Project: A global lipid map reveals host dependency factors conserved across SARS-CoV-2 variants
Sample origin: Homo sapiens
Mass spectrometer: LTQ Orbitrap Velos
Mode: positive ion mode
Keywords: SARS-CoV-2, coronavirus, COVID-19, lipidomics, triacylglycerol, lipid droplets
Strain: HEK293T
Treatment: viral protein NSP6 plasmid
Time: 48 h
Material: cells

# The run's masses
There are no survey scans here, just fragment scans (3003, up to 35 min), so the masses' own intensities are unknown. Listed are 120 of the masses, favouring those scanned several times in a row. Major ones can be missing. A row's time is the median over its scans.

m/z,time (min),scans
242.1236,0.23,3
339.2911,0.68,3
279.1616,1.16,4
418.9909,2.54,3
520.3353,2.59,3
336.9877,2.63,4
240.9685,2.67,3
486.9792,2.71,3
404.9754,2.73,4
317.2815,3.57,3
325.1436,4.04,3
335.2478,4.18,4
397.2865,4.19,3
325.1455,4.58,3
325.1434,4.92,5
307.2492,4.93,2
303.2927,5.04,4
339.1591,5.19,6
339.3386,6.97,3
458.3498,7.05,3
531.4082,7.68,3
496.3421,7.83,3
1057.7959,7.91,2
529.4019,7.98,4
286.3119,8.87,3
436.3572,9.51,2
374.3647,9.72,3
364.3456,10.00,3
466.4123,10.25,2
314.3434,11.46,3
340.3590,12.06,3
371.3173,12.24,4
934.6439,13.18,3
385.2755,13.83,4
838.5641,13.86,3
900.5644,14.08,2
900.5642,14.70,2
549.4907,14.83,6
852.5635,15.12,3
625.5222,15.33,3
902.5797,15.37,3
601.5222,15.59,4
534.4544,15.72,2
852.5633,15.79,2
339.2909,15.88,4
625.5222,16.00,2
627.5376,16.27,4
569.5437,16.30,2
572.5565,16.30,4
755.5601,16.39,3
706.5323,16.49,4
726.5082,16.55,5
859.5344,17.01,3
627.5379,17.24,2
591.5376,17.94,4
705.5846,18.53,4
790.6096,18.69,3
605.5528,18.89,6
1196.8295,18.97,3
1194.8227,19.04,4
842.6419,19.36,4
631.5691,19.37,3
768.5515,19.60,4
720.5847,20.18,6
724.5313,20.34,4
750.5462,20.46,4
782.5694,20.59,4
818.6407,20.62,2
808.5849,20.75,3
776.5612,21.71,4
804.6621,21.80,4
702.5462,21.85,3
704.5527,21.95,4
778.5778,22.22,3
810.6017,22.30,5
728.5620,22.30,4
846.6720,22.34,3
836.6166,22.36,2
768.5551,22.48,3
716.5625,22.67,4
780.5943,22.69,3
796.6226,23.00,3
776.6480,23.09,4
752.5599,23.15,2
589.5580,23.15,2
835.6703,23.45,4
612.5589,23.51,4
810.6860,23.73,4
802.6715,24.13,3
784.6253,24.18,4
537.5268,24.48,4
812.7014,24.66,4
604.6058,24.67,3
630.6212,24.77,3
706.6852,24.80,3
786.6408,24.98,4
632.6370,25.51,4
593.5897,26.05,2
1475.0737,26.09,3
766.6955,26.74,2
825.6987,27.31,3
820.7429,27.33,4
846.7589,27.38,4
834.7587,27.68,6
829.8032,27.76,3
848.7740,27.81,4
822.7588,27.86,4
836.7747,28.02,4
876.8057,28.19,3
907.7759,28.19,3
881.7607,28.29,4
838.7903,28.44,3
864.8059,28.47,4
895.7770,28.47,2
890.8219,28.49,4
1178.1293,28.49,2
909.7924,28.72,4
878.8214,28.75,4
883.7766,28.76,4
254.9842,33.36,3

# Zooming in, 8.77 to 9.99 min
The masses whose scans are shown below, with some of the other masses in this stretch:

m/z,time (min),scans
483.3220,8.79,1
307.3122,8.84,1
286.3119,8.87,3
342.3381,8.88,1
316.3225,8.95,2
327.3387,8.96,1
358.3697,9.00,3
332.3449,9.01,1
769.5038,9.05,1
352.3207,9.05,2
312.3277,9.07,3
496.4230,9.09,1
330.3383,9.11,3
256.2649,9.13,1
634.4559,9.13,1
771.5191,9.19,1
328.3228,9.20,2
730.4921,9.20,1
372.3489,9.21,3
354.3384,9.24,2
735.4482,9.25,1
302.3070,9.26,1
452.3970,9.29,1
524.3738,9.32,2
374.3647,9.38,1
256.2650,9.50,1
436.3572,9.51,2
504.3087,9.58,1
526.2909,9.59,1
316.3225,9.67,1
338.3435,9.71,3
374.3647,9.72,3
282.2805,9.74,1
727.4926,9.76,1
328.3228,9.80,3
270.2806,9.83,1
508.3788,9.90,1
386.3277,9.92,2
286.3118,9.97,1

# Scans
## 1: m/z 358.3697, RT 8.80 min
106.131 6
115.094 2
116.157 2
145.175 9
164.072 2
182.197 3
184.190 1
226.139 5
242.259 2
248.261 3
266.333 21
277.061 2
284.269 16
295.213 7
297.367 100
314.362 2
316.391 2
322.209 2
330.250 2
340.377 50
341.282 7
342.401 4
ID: Ion formula probably C22H48NO2+. Some main peaks are unassigned, so the spectrum may be mixed.

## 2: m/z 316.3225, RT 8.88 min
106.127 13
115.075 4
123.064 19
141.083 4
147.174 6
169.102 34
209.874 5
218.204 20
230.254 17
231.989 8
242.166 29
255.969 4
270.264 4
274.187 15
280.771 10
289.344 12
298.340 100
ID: Ion formula probably C19H42NO2+. Some main peaks are unassigned, so the spectrum may be mixed.

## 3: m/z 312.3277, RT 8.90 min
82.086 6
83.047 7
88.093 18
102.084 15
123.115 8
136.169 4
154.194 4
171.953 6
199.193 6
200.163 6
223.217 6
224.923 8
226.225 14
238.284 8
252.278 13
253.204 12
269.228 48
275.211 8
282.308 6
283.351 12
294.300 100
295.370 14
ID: Ion formula probably C20H42NO+. This scan alone may not settle the call. Some main peaks are unassigned, so the spectrum may be mixed.

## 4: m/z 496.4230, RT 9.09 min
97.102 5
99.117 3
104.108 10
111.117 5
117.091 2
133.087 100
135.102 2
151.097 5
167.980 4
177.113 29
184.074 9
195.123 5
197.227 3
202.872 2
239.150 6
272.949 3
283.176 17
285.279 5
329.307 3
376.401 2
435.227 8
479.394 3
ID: [M+NH4]+ of C26H54O7; a weak lead is 3,6,9,12,15,18-Hexaoxadotriacontan-1-ol, CCCCCCCCCCCCCCOCCOCCOCCOCCOCCOCCO or something close to it. Estimated probability 0.50. Class: Organooxygen compounds.
Candidates for C26H54O7 [M+NH4]+, with the chance of each: 3,6,9,12,15,18-Hexaoxadotriacontan-1-ol, CCCCCCCCCCCCCCOCCOCCOCCOCCOCCOCCO: 41% | CCCCCCCCCCCCC(C)OCCOCCOCCOCCOCCOCCO (in silico): 7% | something else: 52%
Assigned peaks: 283.176 C12H27O7+ | 239.150 C10H23O6+ | 195.123 C8H19O5+ | 151.097 C6H15O4+ | 111.117 C8H15+ | 97.102 C7H13+

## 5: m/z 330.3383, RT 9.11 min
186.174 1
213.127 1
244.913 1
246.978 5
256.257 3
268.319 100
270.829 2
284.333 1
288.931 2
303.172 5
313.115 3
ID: Ion formula probably C20H44NO2+.

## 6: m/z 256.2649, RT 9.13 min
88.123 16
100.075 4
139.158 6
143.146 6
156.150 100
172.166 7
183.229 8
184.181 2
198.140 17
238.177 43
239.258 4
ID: Ion formula probably C16H34NO+. This scan alone may not settle the call.

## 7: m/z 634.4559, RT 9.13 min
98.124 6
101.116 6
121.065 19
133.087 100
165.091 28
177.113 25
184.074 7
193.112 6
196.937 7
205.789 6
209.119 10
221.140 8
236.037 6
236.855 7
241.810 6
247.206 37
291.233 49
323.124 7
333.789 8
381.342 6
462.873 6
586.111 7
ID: Nonoxynol-9, CCCCCCCCCc1ccc(OCCOCCOCCOCCOCCOCCOCCOCCOCCO)cc1 or a close isomer (C33H60O10, [M+NH4]+). Estimated probability 0.95. Class: Phenol ethers.
Candidates for C33H60O10 [M+NH4]+, with the chance of each: Nonoxynol-9, CCCCCCCCCc1ccc(OCCOCCOCCOCCOCCOCCOCCOCCOCCO)cc1: 32% | CCC(C)CC(C)(CC)c1ccc(OCCOCCOCCOCCOCCOCCOCCOCCOCCO)cc1: 6% | CCC(C)CCC(CC)c1ccc(OCCOCCOCCOCCOCCOCCOCCOCCOCCO)cc1: 5% | CCCCCCC(C)(C)c1ccc(OCCOCCOCCOCCOCCOCCOCCOCCOCCO)cc1: 4% | something else: 53%
Assigned peaks: 291.233 C19H31O2+ | 247.206 C17H27O+ | 221.140 C10H21O5+ | 209.119 C12H17O3+ | 177.113 C8H17O4+ | 165.091 C10H13O2+ | 133.087 C6H13O3+ | 121.065 C8H9O+

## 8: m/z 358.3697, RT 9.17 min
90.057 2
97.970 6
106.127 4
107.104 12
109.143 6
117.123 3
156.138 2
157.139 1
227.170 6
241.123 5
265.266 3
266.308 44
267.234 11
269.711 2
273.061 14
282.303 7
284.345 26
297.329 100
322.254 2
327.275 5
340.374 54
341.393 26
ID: Ion formula probably C22H48NO2+. Some main peaks are unassigned, so the spectrum may be mixed.

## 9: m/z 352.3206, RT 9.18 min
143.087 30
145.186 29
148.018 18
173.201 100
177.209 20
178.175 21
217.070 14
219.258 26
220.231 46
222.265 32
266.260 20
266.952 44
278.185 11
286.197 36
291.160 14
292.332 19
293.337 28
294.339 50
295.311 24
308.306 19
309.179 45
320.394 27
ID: The ion is C20H43NNaO2+. This ion alone may not settle the call. Some main peaks are unassigned, so the spectrum may be mixed.

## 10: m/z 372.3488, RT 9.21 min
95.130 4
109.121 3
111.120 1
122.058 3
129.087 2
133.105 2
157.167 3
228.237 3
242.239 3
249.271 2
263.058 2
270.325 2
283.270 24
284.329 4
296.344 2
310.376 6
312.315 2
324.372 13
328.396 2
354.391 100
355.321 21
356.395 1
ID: Ion formula probably C22H46NO3+. Some main peaks are unassigned, so the spectrum may be mixed.

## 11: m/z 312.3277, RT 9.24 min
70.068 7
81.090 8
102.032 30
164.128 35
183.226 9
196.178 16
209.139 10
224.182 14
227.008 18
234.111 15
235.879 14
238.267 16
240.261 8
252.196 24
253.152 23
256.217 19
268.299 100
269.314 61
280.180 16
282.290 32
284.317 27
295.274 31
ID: Ion formula probably C20H42NO+. This scan alone may not settle the call. Some main peaks are unassigned, so the spectrum may be mixed.

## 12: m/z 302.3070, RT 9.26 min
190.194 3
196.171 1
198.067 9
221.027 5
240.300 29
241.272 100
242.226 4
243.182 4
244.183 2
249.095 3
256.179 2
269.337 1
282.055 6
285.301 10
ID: The ion is C18H40NO2+. This scan alone may not settle the call. Some main peaks are unassigned, so the spectrum may be mixed.

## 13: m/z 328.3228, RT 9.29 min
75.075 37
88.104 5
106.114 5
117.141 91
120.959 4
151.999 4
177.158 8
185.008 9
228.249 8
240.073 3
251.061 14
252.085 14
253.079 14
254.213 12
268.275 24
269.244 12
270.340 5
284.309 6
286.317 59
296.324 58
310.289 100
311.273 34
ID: The ion is C20H42NO2+. Some main peaks are unassigned, so the spectrum may be mixed.

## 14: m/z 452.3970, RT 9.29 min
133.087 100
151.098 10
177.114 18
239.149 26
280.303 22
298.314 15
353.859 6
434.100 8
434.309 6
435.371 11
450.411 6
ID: Likely CCCCCCCCCCCCCCOCCOCCOCCOCCOCCO or a close isomer (C24H50O6, [M+NH4]+). Estimated probability 0.70. Class: Organooxygen compounds.
Assigned peaks: 435.371 C24H51O6+ | 239.149 C10H23O6+ | 151.098 C6H15O4+

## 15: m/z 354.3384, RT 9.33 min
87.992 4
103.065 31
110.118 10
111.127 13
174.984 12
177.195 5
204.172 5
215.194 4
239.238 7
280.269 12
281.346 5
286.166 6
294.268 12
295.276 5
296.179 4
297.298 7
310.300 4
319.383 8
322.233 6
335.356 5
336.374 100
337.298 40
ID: Ion formula probably C22H44NO2+. Some main peaks are unassigned, so the spectrum may be mixed.

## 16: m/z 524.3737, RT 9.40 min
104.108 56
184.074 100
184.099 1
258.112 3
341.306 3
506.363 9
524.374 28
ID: Fragments are those of a lysophosphatidylcholine. Mass fits LPC 18:0, C26H54NO7P, as [M+H]+.
Assigned peaks: 524.374 precursor | 506.363 C26H53NO6P+ | 184.074 C5H15NO4P+ | 104.108 C5H14NO+

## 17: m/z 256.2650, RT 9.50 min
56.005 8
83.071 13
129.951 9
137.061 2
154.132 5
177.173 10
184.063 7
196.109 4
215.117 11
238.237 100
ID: Ion formula probably C16H34NO+. This scan alone may not settle the call. Some main peaks are unassigned, so the spectrum may be mixed.

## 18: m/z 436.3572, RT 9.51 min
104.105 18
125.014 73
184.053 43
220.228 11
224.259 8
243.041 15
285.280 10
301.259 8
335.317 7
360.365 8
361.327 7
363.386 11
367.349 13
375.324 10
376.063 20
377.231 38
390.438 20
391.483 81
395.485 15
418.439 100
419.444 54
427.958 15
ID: Ion formula probably C23H51NO4P+. This scan alone may not settle the call. Some main peaks are unassigned, so the spectrum may be mixed.

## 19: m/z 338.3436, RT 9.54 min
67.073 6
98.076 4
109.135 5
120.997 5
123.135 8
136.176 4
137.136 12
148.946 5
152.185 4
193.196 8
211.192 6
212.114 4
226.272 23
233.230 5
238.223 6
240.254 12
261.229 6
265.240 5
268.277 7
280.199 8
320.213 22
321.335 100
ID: The ion is C22H44NO+. This scan alone may not settle the call. Some main peaks are unassigned, so the spectrum may be mixed.

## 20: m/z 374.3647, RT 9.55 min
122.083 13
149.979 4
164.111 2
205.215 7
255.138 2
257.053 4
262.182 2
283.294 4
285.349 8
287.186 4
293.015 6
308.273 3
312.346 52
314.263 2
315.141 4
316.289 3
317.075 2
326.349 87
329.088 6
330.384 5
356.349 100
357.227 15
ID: Ion formula probably C22H48NO3+.

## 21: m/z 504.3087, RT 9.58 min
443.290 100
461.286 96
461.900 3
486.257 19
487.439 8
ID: The ion is C23H48NNaO7P+. This scan alone may not settle the call.

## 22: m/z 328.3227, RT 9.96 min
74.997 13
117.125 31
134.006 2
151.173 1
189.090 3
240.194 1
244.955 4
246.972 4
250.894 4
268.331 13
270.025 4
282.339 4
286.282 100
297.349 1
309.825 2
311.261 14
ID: Ion formula probably C20H42NO2+. Some main peaks are unassigned, so the spectrum may be mixed.

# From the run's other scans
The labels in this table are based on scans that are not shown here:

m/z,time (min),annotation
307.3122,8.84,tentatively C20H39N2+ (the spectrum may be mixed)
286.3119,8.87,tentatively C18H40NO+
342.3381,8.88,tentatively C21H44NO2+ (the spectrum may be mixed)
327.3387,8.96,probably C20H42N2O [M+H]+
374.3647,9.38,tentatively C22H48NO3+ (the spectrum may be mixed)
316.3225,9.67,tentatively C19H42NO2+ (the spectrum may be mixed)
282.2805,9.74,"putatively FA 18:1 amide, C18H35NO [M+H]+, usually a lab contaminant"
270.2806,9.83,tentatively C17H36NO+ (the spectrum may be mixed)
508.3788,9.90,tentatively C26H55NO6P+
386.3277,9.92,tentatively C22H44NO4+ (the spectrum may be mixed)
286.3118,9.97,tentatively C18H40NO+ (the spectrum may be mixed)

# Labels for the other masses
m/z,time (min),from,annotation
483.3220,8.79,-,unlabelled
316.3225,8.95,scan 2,tentatively C19H42NO2+ (the spectrum may be mixed)
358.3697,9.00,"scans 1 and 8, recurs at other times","tentatively C22H48NO2+ (the spectrum may be mixed) (perhaps background, or a peak's tail)"
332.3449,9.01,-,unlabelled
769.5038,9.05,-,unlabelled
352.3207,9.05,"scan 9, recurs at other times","probably C20H43NNaO2+ (the spectrum may be mixed) (perhaps background, or a peak's tail)"
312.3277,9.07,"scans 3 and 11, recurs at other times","tentatively C20H42NO+ (the spectrum may be mixed) (perhaps background, or a peak's tail)"
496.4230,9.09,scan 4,"tentatively 3,6,9,12,15,18-Hexaoxadotriacontan-1-ol or an isomer, C26H54O7 [M+NH4]+, usually a lab contaminant"
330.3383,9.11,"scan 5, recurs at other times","tentatively C20H44NO2+ (perhaps background, or a peak's tail)"
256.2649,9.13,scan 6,tentatively C16H34NO+
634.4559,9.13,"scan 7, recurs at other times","Nonoxynol-9 or an isomer, C33H60O10 [M+NH4]+, usually a lab contaminant (perhaps background, or a peak's tail)"
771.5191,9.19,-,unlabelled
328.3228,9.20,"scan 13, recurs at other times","probably C20H42NO2+ (the spectrum may be mixed) (perhaps background, or a peak's tail)"
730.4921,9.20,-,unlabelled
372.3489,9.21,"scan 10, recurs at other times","tentatively C22H46NO3+ (the spectrum may be mixed) (perhaps background, or a peak's tail)"
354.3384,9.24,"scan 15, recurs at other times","tentatively C22H44NO2+ (the spectrum may be mixed) (perhaps background, or a peak's tail)"
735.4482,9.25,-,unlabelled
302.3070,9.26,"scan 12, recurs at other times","probably C18H40NO2+ (the spectrum may be mixed) (perhaps background, or a peak's tail)"
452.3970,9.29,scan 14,"likely CCCCCCCCCCCCCCOCCOCCOCCOCCOCCO or an isomer, C24H50O6 [M+NH4]+, usually a lab contaminant"
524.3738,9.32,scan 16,"LPC 18:0, C26H54NO7P [M+H]+"
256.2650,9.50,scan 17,tentatively C16H34NO+ (the spectrum may be mixed)
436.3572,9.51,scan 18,tentatively C23H51NO4P+ (the spectrum may be mixed)
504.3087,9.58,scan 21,probably C23H48NNaO7P+
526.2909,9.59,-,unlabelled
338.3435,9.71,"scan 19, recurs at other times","probably C22H44NO+ (the spectrum may be mixed) (perhaps background, or a peak's tail)"
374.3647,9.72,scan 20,tentatively C22H48NO3+
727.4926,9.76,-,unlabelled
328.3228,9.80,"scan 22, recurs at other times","tentatively C20H42NO2+ (the spectrum may be mixed) (perhaps background, or a peak's tail)"